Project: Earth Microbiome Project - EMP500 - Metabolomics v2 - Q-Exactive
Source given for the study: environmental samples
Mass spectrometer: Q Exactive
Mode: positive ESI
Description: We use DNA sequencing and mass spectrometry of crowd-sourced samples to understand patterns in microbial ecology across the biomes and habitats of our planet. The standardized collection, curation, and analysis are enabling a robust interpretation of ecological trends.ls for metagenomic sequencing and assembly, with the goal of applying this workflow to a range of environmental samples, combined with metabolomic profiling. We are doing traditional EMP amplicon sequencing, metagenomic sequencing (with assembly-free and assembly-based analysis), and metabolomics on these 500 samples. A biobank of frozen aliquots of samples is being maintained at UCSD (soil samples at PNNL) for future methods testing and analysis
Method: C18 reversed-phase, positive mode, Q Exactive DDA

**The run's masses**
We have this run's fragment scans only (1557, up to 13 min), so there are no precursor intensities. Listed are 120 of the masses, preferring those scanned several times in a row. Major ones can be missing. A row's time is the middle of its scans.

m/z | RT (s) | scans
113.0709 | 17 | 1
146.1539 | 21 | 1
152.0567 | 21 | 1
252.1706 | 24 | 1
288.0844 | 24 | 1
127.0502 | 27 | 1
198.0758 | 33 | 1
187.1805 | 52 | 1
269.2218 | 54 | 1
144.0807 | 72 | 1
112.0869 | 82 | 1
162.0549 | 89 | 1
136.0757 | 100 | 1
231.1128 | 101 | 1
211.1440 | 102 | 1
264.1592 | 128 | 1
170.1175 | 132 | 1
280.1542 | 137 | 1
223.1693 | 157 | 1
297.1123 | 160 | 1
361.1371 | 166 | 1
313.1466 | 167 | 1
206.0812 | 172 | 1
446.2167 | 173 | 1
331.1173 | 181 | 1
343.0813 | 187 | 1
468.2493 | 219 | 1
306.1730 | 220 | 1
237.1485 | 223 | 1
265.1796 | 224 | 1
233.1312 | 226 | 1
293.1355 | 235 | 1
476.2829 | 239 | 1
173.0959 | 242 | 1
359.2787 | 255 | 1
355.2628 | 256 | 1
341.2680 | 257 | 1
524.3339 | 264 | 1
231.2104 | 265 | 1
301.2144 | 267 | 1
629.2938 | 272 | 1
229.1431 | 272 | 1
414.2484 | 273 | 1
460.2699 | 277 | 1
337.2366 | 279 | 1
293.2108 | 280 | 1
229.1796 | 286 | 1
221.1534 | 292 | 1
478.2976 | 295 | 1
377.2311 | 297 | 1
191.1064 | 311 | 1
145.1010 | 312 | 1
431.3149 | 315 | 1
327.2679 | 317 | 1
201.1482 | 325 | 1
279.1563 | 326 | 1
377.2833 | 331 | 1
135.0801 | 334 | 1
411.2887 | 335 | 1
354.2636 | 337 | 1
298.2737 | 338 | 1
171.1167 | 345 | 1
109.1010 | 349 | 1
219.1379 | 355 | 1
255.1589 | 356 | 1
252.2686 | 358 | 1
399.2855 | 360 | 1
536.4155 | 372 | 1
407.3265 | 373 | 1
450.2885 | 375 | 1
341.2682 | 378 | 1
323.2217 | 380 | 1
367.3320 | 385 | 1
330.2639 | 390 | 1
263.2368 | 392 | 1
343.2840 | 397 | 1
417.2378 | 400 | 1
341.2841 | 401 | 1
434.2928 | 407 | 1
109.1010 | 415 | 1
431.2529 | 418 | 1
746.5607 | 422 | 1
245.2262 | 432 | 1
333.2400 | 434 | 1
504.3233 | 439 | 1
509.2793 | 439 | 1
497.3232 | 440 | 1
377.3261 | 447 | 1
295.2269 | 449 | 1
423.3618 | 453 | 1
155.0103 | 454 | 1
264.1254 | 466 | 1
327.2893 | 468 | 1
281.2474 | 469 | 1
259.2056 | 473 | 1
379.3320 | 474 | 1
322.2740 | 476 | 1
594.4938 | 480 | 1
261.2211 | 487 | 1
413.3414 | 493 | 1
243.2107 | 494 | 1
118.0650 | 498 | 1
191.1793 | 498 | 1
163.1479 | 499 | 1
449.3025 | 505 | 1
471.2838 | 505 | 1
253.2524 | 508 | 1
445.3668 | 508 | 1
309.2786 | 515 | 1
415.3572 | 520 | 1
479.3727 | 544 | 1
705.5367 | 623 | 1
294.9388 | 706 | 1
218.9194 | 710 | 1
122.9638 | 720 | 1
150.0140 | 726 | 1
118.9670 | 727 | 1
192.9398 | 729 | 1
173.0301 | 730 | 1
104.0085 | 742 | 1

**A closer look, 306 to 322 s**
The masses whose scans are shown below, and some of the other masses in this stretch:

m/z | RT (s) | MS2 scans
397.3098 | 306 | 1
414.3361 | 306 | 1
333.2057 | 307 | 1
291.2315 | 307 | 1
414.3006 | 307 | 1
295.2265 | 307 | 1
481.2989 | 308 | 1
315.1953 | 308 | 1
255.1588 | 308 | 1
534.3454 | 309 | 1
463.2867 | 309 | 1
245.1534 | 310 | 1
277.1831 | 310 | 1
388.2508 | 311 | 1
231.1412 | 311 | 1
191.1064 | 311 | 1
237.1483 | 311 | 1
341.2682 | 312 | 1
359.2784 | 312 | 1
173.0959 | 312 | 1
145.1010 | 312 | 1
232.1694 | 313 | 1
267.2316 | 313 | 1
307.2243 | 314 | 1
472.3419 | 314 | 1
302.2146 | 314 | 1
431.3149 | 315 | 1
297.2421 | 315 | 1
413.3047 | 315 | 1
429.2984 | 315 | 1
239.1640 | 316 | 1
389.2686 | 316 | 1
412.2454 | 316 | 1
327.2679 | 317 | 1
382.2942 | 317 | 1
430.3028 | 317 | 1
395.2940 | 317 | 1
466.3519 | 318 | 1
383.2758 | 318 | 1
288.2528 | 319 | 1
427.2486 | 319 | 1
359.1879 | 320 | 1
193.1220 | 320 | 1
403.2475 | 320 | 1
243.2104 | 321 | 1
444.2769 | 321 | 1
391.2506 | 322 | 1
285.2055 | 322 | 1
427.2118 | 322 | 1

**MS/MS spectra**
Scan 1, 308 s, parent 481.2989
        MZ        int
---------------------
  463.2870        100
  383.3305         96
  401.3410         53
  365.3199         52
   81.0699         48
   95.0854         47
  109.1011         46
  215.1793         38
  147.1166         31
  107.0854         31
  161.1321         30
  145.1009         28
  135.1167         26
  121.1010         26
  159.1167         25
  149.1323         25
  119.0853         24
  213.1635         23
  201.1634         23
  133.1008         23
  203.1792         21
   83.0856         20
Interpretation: C27H45O5S+; most likely C27H48O7S as [M+H-2H2O]+. No structure assigned.
Structure candidates for C27H48O7S [M+H-2H2O]+, most likely first:
0.10 CC(CCCC(C)C1CCC2C3C(O)CC4CC(O)CCC4(C)C3CC(O)C12C)COS(=O)(=O)O (in silico)
0.90 none of these
Peaks:
81.0699 C6H9+
83.0856 C6H11+
95.0854 C7H11+
107.0854 C8H11+
109.1011 C8H13+
119.0853 C9H11+
133.1008 C10H13+
135.1167 C10H15+
145.1009 C11H13+
147.1166 C11H15+
149.1323 C11H17+
159.1167 C12H15+
161.1321 C12H17+
201.1634 C15H21+
203.1792 C15H23+
213.1635 C16H21+
215.1793 C16H23+
383.3305 C27H43O+
401.3410 C27H45O2+
463.2870 C27H43O4S+

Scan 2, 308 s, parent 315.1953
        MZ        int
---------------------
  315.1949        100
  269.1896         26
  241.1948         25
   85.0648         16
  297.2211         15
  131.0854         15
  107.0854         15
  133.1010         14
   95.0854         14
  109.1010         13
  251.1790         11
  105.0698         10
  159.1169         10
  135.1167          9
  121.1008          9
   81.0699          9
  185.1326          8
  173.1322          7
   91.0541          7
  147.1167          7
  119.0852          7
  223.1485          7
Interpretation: The ion is C20H27O3+.
Peaks:
81.0699 C6H9+
85.0648 C5H9O+
91.0541 C7H7+
95.0854 C7H11+
105.0698 C8H9+
107.0854 C8H11+
109.1010 C8H13+
119.0852 C9H11+
131.0854 C10H11+
133.1010 C10H13+
135.1167 C10H15+
147.1167 C11H15+
159.1169 C12H15+
173.1322 C13H17+
185.1326 C14H17+
223.1485 C17H19+
241.1948 C18H25+
251.1790 C19H23+
269.1896 C19H25O+
315.1949 C20H27O3+ (precursor)

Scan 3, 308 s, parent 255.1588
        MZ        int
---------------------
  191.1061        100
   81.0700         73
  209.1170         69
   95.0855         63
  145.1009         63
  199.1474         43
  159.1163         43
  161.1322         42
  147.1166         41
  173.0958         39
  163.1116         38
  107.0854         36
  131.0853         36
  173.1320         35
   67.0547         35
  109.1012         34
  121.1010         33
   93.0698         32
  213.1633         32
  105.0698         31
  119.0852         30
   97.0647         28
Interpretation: C14H23O4+; most likely C14H22O4 as [M+H]+. No structure assigned.
Peaks:
67.0547 C5H7+
81.0700 C6H9+
93.0698 C7H9+
95.0855 C7H11+
97.0647 C6H9O+
105.0698 C8H9+
107.0854 C8H11+
109.1012 C8H13+
119.0852 C9H11+
131.0853 C10H11+
145.1009 C11H13+
147.1166 C11H15+
159.1163 C12H15+
161.1322 C12H17+
163.1116 C11H15O+
173.0958 C12H13O+
173.1320 C13H17+
191.1061 C12H15O2+
209.1170 C12H17O3+

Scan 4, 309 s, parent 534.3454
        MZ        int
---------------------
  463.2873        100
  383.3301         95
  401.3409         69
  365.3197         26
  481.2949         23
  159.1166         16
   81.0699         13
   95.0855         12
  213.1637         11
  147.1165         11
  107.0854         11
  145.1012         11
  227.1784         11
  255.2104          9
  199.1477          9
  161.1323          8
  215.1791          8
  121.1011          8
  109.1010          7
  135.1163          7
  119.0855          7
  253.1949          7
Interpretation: Elutes with scan 1, and together they fit one molecule, C27H48O7S, as [M+H-2H2O]+ there and [M+NH4]+ here. That would make the ion C27H52NO7S+.

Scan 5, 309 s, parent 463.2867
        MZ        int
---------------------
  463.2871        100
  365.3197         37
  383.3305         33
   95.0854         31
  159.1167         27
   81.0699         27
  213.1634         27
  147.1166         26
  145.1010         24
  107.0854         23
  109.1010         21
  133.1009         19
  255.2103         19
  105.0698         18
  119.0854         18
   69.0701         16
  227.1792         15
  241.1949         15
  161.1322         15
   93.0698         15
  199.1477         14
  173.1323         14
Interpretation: C27H43O4S+; most likely C27H46O6S as [M+H-2H2O]+. No structure assigned.
Peaks:
69.0701 C5H9+
81.0699 C6H9+
93.0698 C7H9+
95.0854 C7H11+
105.0698 C8H9+
107.0854 C8H11+
109.1010 C8H13+
119.0854 C9H11+
133.1009 C10H13+
145.1010 C11H13+
147.1166 C11H15+
159.1167 C12H15+
161.1322 C12H17+
173.1323 C13H17+
199.1477 C15H19+
213.1634 C16H21+
227.1792 C17H23+
241.1949 C18H25+
255.2103 C19H27+
365.3197 C27H41+
383.3305 C27H43O+
463.2871 C27H43O4S+ (precursor)

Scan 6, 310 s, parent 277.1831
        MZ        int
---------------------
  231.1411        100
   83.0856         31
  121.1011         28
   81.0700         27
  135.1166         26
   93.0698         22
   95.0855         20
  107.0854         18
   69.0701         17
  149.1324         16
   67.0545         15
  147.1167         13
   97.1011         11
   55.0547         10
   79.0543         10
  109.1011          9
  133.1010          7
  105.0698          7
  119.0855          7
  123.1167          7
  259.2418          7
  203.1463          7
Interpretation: C14H29O3S+; most likely C14H28O3S as [M+H]+. No structure assigned.
Peaks:
55.0547 C4H7+
67.0545 C5H7+
69.0701 C5H9+
79.0543 C6H7+
81.0700 C6H9+
83.0856 C6H11+
93.0698 C7H9+
95.0855 C7H11+
97.1011 C7H13+
105.0698 C8H9+
107.0854 C8H11+
109.1011 C8H13+
119.0855 C9H11+
123.1167 C9H15+
133.1010 C10H13+
135.1166 C10H15+
147.1167 C11H15+
149.1324 C11H17+
203.1463 C11H23OS+
231.1411 C12H23O2S+

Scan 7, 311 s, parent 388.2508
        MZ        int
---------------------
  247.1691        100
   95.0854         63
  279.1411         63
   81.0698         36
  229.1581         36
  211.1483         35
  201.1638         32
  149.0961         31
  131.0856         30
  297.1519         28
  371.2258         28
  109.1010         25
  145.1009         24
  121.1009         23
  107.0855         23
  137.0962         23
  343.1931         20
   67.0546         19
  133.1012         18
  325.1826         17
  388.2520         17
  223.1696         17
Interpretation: Ion formula probably C20H38NO4S+. Likely class: Fatty Acyls. This scan alone may not settle the call.
Peaks:
67.0546 C5H7+
81.0698 C6H9+
95.0854 C7H11+
107.0855 C8H11+
109.1010 C8H13+
131.0856 C10H11+
133.1012 C10H13+
137.0962 C9H13O+
145.1009 C11H13+
149.0961 C10H13O+
201.1638 C15H21+
211.1483 C16H19+
223.1696 C14H23O2+
325.1826 C18H29O3S+
343.1931 C18H31O4S+
371.2258 C20H35O4S+
388.2520 C20H38NO4S+ (precursor)

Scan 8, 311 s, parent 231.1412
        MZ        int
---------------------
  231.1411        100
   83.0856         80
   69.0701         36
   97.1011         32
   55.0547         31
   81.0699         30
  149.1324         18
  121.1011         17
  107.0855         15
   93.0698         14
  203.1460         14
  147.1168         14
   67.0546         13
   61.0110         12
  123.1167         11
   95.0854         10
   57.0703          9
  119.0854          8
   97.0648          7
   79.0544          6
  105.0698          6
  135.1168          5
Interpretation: The ion is C12H23O2S+.
Peaks:
55.0547 C4H7+
57.0703 C4H9+
61.0110 C2H5S+
67.0546 C5H7+
69.0701 C5H9+
79.0544 C6H7+
81.0699 C6H9+
83.0856 C6H11+
93.0698 C7H9+
95.0854 C7H11+
97.0648 C6H9O+
97.1011 C7H13+
105.0698 C8H9+
107.0855 C8H11+
119.0854 C9H11+
123.1167 C9H15+
135.1168 C10H15+
147.1168 C11H15+
149.1324 C11H17+
203.1460 C11H23OS+
231.1411 C12H23O2S+ (precursor)

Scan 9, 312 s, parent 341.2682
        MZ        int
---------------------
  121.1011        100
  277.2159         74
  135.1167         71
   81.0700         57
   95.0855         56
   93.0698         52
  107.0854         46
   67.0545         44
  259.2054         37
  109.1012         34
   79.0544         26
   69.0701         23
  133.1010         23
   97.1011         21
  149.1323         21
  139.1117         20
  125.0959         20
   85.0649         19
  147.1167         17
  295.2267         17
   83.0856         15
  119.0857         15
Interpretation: The ion is C20H37O4+. Likely class: Fatty Acyls. May be an in-source fragment.
Peaks:
67.0545 C5H7+
69.0701 C5H9+
79.0544 C6H7+
81.0700 C6H9+
83.0856 C6H11+
85.0649 C5H9O+
93.0698 C7H9+
95.0855 C7H11+
97.1011 C7H13+
107.0854 C8H11+
109.1012 C8H13+
119.0857 C9H11+
125.0959 C8H13O+
133.1010 C10H13+
135.1167 C10H15+
139.1117 C9H15O+
147.1167 C11H15+
149.1323 C11H17+
259.2054 C18H27O+
277.2159 C18H29O2+
295.2267 C18H31O3+

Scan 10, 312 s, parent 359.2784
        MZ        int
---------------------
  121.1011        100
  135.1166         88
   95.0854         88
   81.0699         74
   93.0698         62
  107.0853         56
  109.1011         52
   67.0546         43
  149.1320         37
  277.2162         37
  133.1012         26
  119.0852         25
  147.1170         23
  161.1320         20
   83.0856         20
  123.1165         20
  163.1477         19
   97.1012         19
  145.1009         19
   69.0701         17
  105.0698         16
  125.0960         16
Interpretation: C20H39O5+; most likely C20H38O5 as [M+H]+. No structure assigned.
Peaks:
67.0546 C5H7+
69.0701 C5H9+
81.0699 C6H9+
83.0856 C6H11+
93.0698 C7H9+
95.0854 C7H11+
97.1012 C7H13+
105.0698 C8H9+
107.0853 C8H11+
109.1011 C8H13+
119.0852 C9H11+
123.1165 C9H15+
125.0960 C8H13O+
133.1012 C10H13+
135.1166 C10H15+
145.1009 C11H13+
147.1170 C11H15+
149.1320 C11H17+
161.1320 C12H17+
163.1477 C12H19+
277.2162 C18H29O2+

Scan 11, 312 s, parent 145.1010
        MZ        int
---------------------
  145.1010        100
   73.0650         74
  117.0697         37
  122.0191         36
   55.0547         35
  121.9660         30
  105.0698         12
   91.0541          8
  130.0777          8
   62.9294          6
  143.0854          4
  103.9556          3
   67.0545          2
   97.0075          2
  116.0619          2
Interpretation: The ion is C11H13+. This scan alone may not settle the call.

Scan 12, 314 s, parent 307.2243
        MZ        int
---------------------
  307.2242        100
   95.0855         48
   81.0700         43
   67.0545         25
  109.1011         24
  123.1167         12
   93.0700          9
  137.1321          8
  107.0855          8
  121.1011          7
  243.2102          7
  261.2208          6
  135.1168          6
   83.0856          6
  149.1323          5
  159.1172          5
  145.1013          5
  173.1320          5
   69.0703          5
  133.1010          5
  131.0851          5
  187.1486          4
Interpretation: The ion is C17H32NaO3+. Another ion of the same compound would help confirm this.
Peaks:
67.0545 C5H7+
69.0703 C5H9+
81.0700 C6H9+
83.0856 C6H11+
93.0700 C7H9+
95.0855 C7H11+
107.0855 C8H11+
109.1011 C8H13+
123.1167 C9H15+
131.0851 C10H11+
133.1010 C10H13+
135.1168 C10H15+
137.1321 C10H17+
145.1013 C11H13+
149.1323 C11H17+
159.1172 C12H15+
187.1486 C14H19+
307.2242 C17H32NaO3+ (precursor)

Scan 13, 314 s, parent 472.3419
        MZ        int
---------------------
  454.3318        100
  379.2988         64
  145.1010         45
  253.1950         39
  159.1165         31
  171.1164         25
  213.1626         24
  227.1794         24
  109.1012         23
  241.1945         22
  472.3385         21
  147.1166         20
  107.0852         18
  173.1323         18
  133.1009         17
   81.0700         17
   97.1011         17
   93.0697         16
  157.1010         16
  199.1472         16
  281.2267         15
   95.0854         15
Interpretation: Level 3: related to the [M+H-2H2O]+ ion of glycocholic acid, CC(CCC(=O)NCC(=O)O)C1CCC2C3C(O)CC4CC(O)CCC4(C)C3CC(O)C12C, with +C3H6 (+42.0470 Da). That gives C29H46NO4+. The formula is firmer than the structure.
Peaks:
81.0700 C6H9+
93.0697 C7H9+
95.0854 C7H11+
107.0852 C8H11+
109.1012 C8H13+
133.1009 C10H13+
145.1010 C11H13+
147.1166 C11H15+
157.1010 C12H13+
159.1165 C12H15+
171.1164 C13H15+
173.1323 C13H17+
199.1472 C15H19+
227.1794 C17H23+
241.1945 C18H25+
253.1950 C19H25+
281.2267 C21H29+
379.2988 C27H39O+
454.3318 C29H44NO3+
472.3385 C29H46NO4+ (precursor)

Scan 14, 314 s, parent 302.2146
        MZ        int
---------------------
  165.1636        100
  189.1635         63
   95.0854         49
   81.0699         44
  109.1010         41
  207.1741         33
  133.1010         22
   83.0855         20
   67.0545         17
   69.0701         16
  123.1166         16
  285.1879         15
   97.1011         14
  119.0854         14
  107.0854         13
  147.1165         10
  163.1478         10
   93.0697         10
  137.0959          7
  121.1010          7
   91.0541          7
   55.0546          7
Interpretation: Ion formula probably C16H32NO2S+.
Peaks:
55.0546 C4H7+
67.0545 C5H7+
69.0701 C5H9+
81.0699 C6H9+
83.0855 C6H11+
91.0541 C7H7+
93.0697 C7H9+
95.0854 C7H11+
97.1011 C7H13+
107.0854 C8H11+
109.1010 C8H13+
119.0854 C9H11+
123.1166 C9H15+
133.1010 C10H13+
137.0959 C9H13O+
147.1165 C11H15+
163.1478 C12H19+
165.1636 C12H21+
189.1635 C14H21+
207.1741 C14H23O+
285.1879 C16H29O2S+

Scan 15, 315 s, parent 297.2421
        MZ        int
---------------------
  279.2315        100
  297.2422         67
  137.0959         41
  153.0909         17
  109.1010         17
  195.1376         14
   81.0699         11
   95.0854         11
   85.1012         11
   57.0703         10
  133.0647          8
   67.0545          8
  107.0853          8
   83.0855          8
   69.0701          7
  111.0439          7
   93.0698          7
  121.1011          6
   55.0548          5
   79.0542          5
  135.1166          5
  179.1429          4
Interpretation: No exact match. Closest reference: FA 18:2 ([M+H-H2O]+ 263.2369), shifted by +34.0055 (+H2O2). Ion formula C18H33O3+. Treat the relationship as a lead only.
Peaks:
79.0542 C6H7+
81.0699 C6H9+
83.0855 C6H11+
85.1012 C6H13+
93.0698 C7H9+
95.0854 C7H11+
107.0853 C8H11+
109.1010 C8H13+
135.1166 C10H15+
137.0959 C9H13O+
153.0909 C9H13O2+
179.1429 C12H19O+
195.1376 C12H19O2+
279.2315 C18H31O2+
297.2422 C18H33O3+ (precursor)

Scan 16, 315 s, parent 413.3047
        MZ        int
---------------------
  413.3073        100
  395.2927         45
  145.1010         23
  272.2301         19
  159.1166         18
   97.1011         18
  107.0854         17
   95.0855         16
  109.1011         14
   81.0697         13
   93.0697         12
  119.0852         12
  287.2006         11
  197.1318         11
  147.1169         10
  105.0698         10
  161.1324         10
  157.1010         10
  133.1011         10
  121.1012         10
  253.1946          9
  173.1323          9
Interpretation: The ion is C27H41O3+. Likely class: Steroids and steroid derivatives.
Peaks:
81.0697 C6H9+
93.0697 C7H9+
95.0855 C7H11+
97.1011 C7H13+
105.0698 C8H9+
107.0854 C8H11+
109.1011 C8H13+
119.0852 C9H11+
133.1011 C10H13+
145.1010 C11H13+
147.1169 C11H15+
157.1010 C12H13+
159.1166 C12H15+
161.1324 C12H17+
173.1323 C13H17+
197.1318 C15H17+
253.1946 C19H25+
287.2006 C19H27O2+
413.3073 C27H41O3+ (precursor)

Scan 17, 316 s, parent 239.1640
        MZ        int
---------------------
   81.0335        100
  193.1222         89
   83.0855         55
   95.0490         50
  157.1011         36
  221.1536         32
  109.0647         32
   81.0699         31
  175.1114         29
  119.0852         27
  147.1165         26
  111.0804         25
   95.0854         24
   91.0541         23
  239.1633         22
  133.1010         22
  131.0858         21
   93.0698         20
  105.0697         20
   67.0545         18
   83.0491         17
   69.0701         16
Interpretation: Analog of FA 18:3;O; mass difference -56.0626, -C4H8. Likely C14H22O3, observed as [M+H]+. The scaffold is a hypothesis.
Peaks:
67.0545 C5H7+
69.0701 C5H9+
81.0335 C5H5O+
81.0699 C6H9+
83.0491 C5H7O+
83.0855 C6H11+
91.0541 C7H7+
93.0698 C7H9+
95.0490 C6H7O+
95.0854 C7H11+
105.0697 C8H9+
109.0647 C7H9O+
111.0804 C7H11O+
119.0852 C9H11+
131.0858 C10H11+
133.1010 C10H13+
147.1165 C11H15+
157.1011 C12H13+
175.1114 C12H15O+
221.1536 C14H21O2+
239.1633 C14H23O3+ (precursor)

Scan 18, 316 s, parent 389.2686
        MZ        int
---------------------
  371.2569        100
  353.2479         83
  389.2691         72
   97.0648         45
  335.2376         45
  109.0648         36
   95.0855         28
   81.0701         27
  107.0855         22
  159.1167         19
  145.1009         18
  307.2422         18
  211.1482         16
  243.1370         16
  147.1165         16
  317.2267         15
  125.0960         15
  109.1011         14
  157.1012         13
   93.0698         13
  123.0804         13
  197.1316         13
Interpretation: Likely 7alpha-hydroxy-3-oxochol-4-en-24-oate, CC(CCC(=O)O)C1CCC2C3C(O)CC4=CC(=O)CCC4(C)C3CCC12C or a close isomer (C24H36O4, [M+H]+). Likely class: Steroids and steroid derivatives.
Structure candidates for C24H36O4 [M+H]+, most likely first:
0.42 7alpha-hydroxy-3-oxochol-4-en-24-oate, CC(CCC(=O)O)C1CCC2C3C(O)CC4=CC(=O)CCC4(C)C3CCC12C
0.05 6beta-Hydroxy-3-oxochol-4-en-24-oic Acid, CC(CCC(=O)O)C1CCC2C3CC(O)C4=CC(=O)CCC4(C)C3CCC12C
0.04 CC(CCC(=O)O)C1CCC2C3CCC4=CC(=O)CCC4(C)C3(O)CCC12C
0.49 none of these
Peaks:
81.0701 C6H9+
93.0698 C7H9+
95.0855 C7H11+
97.0648 C6H9O+
107.0855 C8H11+
109.0648 C7H9O+
109.1011 C8H13+
123.0804 C8H11O+
125.0960 C8H13O+
145.1009 C11H13+
147.1165 C11H15+
157.1012 C12H13+
159.1167 C12H15+
197.1316 C15H17+
211.1482 C16H19+
243.1370 C16H19O2+
307.2422 C23H31+
317.2267 C24H29+
335.2376 C24H31O+
353.2479 C24H33O2+
371.2569 C24H35O3+
389.2691 C24H37O4+ (precursor)

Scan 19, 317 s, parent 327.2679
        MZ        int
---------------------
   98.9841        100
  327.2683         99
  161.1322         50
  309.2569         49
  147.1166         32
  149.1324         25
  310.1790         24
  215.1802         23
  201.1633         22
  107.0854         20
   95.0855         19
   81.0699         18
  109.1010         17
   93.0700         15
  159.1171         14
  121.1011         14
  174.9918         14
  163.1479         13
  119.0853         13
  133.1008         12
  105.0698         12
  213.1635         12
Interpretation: The ion is C23H35O+.
Structure candidates, most likely first:
0.23 C=C1C=CCC23CCC4C(CCC5CC(O)CCC54C)C2CCC13 as [M+H]+
0.10 C#CC(C)C1CCC2C3CC=C4CC(O)CCC4(C)C3CCC12C as [M+H]+
0.05 C=C=CC(O)C1CCC2C3CCC4CC(O)CCC4(C)C3CCC12C as [M+H-H2O]+
0.62 none of these
Peaks:
81.0699 C6H9+
93.0700 C7H9+
95.0855 C7H11+
105.0698 C8H9+
107.0854 C8H11+
109.1010 C8H13+
119.0853 C9H11+
133.1008 C10H13+
147.1166 C11H15+
149.1324 C11H17+
159.1171 C12H15+
161.1322 C12H17+
163.1479 C12H19+
201.1633 C15H21+
213.1635 C16H21+
215.1802 C16H23+
309.2569 C23H33+
327.2683 C23H35O+ (precursor)

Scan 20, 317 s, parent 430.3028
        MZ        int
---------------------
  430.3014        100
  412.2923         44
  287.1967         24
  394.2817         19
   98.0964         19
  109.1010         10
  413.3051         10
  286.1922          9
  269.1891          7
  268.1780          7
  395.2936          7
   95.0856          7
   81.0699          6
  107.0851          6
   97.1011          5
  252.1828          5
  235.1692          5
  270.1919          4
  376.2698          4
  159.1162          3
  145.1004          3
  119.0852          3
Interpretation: The ion is C27H41O4+. The selected precursor is its M+1 isotope peak.

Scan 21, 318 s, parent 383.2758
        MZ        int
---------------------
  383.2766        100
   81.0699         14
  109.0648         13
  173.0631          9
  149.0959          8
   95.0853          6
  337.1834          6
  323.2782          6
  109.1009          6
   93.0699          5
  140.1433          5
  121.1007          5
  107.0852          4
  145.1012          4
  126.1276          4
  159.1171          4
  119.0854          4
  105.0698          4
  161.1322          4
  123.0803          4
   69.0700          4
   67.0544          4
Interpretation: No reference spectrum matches. Formula: undetermined. By mass alone: 161.1322 C12H17+, 159.1171 C12H15+, 149.0959 C10H13O+, 145.1012 C11H13+, 140.1433 C9H18N+, 126.1276 C8H16N+, 123.0803 C8H11O+, 119.0854 C9H11+, 109.1009 C8H13+, 109.0648 C7H9O+, 107.0852 C8H11+, 105.0698 C8H9+, 95.0853 C7H11+, 93.0699 C7H9+, 81.0699 C6H9+, 69.0700 C5H9+, 67.0544 C5H7+.

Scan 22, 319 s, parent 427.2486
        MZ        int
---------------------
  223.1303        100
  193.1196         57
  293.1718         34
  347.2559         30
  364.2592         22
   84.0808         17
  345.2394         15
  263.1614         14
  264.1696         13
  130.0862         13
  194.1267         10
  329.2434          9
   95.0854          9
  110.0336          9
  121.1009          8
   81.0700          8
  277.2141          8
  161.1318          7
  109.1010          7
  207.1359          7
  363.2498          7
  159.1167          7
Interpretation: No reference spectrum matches. Formula: undetermined. By mass alone: 159.1167 C12H15+, 130.0862 C6H12NO2+, 109.1010 C8H13+, 95.0854 C7H11+, 84.0808 C5H10N+, 81.0700 C6H9+. Possible markers: 84.0808 (lysine or pipecolate immonium).

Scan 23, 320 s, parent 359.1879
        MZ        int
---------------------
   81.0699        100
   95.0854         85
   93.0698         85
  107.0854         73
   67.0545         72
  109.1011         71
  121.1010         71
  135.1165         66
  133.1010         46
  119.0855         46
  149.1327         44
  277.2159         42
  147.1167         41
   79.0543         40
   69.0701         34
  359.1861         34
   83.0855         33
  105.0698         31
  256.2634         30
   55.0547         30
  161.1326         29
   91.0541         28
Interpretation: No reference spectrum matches. Tentative formulas, best first: C18H31O5S+ 0.17; C21H28ClN2O+ 0.13. By mass alone: 161.1326 C12H17+, 149.1327 C11H17+, 147.1167 C11H15+, 135.1165 C10H15+, 133.1010 C10H13+, 119.0855 C9H11+, 109.1011 C8H13+, 107.0854 C8H11+, 105.0698 C8H9+, 95.0854 C7H11+, 93.0698 C7H9+, 91.0541 C7H7+, 83.0855 C6H11+, 81.0699 C6H9+, 79.0543 C6H7+, 69.0701 C5H9+, 67.0545 C5H7+, 55.0547 C4H7+. Possible markers: 91.0541 (benzyl or tropylium).

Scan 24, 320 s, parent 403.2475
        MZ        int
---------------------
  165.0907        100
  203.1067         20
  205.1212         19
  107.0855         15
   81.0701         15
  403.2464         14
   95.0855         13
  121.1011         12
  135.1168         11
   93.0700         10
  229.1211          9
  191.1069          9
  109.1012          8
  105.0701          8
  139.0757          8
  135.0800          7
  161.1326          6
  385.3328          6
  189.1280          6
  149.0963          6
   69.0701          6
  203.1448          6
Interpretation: C24H35O5+; most likely C24H34O5 as [M+H]+. No structure assigned.
Peaks:
69.0701 C5H9+
81.0701 C6H9+
93.0700 C7H9+
95.0855 C7H11+
105.0701 C8H9+
107.0855 C8H11+
109.1012 C8H13+
135.0800 C9H11O+
135.1168 C10H15+
139.0757 C8H11O2+
149.0963 C10H13O+
161.1326 C12H17+
165.0907 C10H13O2+
189.1280 C13H17O+
191.1069 C12H15O2+
203.1067 C13H15O2+
403.2464 C24H35O5+ (precursor)

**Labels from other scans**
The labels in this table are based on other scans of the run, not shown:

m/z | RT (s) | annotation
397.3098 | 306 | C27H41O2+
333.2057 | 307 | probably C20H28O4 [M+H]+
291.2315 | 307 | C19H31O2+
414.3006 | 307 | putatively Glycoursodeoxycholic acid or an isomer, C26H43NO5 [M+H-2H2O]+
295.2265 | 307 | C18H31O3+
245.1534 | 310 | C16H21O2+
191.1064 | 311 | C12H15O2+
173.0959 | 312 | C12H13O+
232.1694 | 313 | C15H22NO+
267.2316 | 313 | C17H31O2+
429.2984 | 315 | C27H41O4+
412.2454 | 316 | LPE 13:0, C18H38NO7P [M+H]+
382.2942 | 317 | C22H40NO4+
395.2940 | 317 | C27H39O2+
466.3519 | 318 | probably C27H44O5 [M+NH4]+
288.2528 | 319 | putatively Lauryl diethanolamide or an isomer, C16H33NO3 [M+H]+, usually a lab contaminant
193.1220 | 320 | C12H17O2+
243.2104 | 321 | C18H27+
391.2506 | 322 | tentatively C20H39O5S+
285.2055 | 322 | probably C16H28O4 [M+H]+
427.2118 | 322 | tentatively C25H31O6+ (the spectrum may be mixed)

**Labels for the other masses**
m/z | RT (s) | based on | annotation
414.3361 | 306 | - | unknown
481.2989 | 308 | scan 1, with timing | probably [M+H-2H2O]+ of the molecule that gives 534.3454 (C27H48O7S)
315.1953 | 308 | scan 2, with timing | probably [M+H-H2O]+ of the molecule that gives 333.2057 (C20H28O4)
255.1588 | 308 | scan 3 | probably C14H22O4 [M+H]+
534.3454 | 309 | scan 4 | probably C27H48O7S [M+NH4]+
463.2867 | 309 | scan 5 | probably C27H46O6S [M+H-2H2O]+
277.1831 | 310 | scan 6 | probably C14H28O3S [M+H]+
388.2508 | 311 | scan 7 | tentatively C20H38NO4S+
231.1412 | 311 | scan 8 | C12H23O2S+
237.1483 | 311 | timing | probably [M+H-H2O]+ of the molecule that gives 255.1588 (C14H22O4)
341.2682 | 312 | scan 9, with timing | probably [M+H-H2O]+ of the molecule that gives 359.2784 (C20H38O5)
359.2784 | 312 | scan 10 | probably C20H38O5 [M+H]+
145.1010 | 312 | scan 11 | probably C11H13+
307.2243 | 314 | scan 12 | probably C17H32NaO3+
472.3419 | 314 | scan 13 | C29H46NO4+
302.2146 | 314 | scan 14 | tentatively C16H32NO2S+
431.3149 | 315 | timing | probably [M+H-H2O]+ of the molecule that gives 466.3519 (C27H44O5)
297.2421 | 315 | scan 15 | C18H33O3+
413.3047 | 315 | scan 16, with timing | probably [M+H-2H2O]+ of the molecule that gives 466.3519 (C27H44O5)
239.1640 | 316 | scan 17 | probably C14H22O3 [M+H]+
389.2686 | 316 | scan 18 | likely 7alpha-hydroxy-3-oxochol-4-en-24-oate or an isomer, C24H36O4 [M+H]+
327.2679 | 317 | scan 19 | C23H35O+
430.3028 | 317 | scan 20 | perhaps an isotope peak of C27H41O4+
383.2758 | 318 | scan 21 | unknown
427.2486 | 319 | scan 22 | unknown
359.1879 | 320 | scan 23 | unknown
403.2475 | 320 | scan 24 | probably C24H34O5 [M+H]+
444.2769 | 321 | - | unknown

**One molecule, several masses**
- At 307 s, 2 masses probably come from one molecule, C20H28O4: 333.2057 [M+H]+ and 315.1953 [M+H-H2O]+.
- At 308 s, 2 masses probably come from one molecule, C14H22O4: 255.1588 [M+H]+ and 237.1483 [M+H-H2O]+.
- At 309 s, 2 masses probably come from one molecule, C27H48O7S: 534.3454 [M+NH4]+ and 481.2989 [M+H-2H2O]+.
- At 312 s, 2 masses probably come from one molecule, C20H38O5: 359.2784 [M+H]+ and 341.2682 [M+H-H2O]+.
- At 318 s, 3 masses probably come from one molecule, C27H44O5: 466.3519 [M+NH4]+, 431.3149 [M+H-H2O]+ and 413.3047 [M+H-2H2O]+.